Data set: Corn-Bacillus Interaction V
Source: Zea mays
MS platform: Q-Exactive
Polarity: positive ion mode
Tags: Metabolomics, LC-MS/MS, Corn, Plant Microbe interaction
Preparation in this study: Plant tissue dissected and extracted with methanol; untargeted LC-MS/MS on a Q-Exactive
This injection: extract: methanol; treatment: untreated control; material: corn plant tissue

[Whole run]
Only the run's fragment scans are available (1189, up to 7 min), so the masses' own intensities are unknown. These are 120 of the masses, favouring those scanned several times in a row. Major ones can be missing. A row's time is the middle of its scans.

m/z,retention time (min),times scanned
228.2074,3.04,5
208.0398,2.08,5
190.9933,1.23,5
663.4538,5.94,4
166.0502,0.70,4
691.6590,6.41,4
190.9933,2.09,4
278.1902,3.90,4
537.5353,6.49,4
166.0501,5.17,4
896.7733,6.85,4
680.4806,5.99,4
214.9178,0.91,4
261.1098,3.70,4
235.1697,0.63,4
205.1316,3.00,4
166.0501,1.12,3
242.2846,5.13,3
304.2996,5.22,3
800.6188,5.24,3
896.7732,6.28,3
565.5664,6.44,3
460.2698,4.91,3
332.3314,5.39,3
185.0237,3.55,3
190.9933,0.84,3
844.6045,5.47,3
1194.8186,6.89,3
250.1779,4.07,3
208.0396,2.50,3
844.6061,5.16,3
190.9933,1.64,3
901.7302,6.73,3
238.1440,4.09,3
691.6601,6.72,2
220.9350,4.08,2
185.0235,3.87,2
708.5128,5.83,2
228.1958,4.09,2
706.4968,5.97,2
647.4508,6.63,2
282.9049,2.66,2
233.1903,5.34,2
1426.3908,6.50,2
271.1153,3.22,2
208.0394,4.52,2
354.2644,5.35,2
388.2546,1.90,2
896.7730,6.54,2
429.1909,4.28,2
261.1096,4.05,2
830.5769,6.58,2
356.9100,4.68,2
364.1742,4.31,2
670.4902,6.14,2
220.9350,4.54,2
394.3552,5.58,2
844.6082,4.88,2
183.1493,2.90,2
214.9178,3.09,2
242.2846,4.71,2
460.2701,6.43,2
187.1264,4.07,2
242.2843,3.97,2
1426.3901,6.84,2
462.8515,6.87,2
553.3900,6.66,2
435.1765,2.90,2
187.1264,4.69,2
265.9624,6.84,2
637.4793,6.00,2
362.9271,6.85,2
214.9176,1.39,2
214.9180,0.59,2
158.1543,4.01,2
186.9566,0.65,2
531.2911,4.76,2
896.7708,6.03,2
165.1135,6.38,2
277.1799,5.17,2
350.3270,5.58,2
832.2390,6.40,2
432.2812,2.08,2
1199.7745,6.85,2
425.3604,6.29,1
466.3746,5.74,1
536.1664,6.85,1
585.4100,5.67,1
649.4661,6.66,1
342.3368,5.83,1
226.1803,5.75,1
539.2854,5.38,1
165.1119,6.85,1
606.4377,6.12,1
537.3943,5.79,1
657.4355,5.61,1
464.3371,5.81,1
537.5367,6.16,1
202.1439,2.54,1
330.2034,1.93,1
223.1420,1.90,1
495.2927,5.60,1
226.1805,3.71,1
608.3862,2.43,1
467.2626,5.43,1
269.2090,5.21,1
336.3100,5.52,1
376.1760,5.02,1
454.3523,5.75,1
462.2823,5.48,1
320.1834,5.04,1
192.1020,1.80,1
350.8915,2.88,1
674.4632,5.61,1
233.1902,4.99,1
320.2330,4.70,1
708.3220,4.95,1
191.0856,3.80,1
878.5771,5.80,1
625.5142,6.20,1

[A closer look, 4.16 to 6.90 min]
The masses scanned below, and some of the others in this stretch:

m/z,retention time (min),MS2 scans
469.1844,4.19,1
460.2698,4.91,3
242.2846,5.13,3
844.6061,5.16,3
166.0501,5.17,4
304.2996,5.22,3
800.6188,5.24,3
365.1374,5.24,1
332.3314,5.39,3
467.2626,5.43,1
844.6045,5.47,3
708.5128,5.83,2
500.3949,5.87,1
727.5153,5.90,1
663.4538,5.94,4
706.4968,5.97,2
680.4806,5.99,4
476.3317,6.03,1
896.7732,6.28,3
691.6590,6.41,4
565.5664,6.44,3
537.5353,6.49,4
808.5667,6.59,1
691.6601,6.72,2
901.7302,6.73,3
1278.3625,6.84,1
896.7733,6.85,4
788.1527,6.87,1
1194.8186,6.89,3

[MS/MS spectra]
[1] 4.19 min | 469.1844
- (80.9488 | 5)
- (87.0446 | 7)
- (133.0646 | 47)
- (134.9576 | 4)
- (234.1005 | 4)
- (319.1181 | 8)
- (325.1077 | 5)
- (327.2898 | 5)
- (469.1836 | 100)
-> The ion is C24H30NaO8+. This ion alone may not settle the call.
Assigned peaks:
  87.0446 C4H7O2+
  133.0646 C9H9O+
  319.1181 C17H19O6+
  325.1077 C19H17O5+
  469.1836 C24H30NaO8+ precursor

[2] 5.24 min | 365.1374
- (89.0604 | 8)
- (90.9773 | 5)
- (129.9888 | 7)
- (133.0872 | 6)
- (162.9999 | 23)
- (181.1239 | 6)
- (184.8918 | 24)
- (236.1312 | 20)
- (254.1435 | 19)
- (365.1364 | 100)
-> Best ion formula, uncertain: C20H22NaO5+. This ion alone may not settle the call.

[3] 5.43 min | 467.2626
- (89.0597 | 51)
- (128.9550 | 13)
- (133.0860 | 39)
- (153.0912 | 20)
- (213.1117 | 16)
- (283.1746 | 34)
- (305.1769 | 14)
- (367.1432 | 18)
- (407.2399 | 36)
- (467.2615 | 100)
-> Mass differences fit C2H4O2 to 407.2399.

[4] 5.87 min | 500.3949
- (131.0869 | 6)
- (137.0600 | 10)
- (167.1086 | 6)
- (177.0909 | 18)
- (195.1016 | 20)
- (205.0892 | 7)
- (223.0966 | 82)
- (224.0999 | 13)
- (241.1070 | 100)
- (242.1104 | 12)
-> Formula candidates: C28H54NO6+ 0.57. Under C28H54NO6+: fragments: 241.1070 C12H17O5+, 223.0966 C12H15O4+, 195.1016 C11H15O3+, 177.0909 C11H13O2+, 137.0600 C8H9O2+.

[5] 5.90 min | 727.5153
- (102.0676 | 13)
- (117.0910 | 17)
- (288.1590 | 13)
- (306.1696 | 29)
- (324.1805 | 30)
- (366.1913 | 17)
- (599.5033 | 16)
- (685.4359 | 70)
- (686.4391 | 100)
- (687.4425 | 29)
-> No confident match or formula.

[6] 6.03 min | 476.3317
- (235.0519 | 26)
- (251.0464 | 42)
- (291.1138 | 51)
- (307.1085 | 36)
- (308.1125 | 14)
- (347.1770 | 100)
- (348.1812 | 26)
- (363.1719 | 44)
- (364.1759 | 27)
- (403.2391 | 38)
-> Best ion formula, uncertain: C28H47NO3P+.

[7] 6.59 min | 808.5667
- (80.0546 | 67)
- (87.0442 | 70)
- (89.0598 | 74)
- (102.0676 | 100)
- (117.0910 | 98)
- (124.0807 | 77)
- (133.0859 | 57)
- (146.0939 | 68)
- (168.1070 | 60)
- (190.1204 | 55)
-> No confident match or formula.

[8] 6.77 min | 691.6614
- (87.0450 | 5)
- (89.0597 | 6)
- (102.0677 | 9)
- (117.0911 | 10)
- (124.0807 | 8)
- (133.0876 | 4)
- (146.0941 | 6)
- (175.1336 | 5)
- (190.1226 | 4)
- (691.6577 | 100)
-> No annotation.

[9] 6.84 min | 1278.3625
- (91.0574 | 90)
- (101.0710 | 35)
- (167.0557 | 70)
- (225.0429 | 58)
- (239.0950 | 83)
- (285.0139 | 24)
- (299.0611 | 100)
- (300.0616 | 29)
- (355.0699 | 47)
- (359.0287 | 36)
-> Reads as siloxane background ion.

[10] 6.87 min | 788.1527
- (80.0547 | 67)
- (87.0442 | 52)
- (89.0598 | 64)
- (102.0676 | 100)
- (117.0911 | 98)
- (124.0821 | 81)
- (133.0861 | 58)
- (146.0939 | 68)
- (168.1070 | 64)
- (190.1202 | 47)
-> No confident match or formula.

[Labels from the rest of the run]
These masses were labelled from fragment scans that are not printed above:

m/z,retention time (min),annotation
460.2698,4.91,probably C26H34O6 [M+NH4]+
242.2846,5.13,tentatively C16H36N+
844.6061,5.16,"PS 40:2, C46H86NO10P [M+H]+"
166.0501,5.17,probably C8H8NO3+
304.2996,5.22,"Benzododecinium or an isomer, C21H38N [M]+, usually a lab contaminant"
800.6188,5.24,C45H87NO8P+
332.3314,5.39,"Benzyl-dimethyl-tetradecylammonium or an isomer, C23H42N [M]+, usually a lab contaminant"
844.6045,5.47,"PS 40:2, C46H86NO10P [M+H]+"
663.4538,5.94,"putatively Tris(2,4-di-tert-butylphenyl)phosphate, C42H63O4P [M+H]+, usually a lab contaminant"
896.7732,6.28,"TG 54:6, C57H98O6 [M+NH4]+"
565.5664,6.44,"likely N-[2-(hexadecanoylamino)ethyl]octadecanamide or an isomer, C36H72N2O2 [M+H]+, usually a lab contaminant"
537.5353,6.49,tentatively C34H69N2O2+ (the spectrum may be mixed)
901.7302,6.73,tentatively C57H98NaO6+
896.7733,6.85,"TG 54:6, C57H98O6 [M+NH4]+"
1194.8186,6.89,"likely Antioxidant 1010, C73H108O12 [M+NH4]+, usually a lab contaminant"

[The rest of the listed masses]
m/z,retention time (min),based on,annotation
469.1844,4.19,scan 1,probably C24H30NaO8+
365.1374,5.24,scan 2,tentatively C20H22NaO5+
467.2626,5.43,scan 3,unassigned
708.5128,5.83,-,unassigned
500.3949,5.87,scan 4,unassigned
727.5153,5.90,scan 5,unassigned
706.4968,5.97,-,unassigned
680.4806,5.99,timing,"probably [M+NH4]+ of the molecule that gives 663.4538 (putatively Tris(2,4-di-tert-butylphenyl)phosphate), usually a lab contaminant"
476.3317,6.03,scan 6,tentatively C28H47NO3P+
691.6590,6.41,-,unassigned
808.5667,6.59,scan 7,unassigned
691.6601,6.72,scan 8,unassigned
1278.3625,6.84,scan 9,probably a siloxane background ion
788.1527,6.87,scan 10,unassigned

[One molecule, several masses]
- At 5.94 min, 2 masses probably come from one molecule, putatively Tris(2,4-di-tert-butylphenyl)phosphate (C42H63O4P), usually a lab contaminant: 663.4538 [M+H]+ and 680.4806 [M+NH4]+.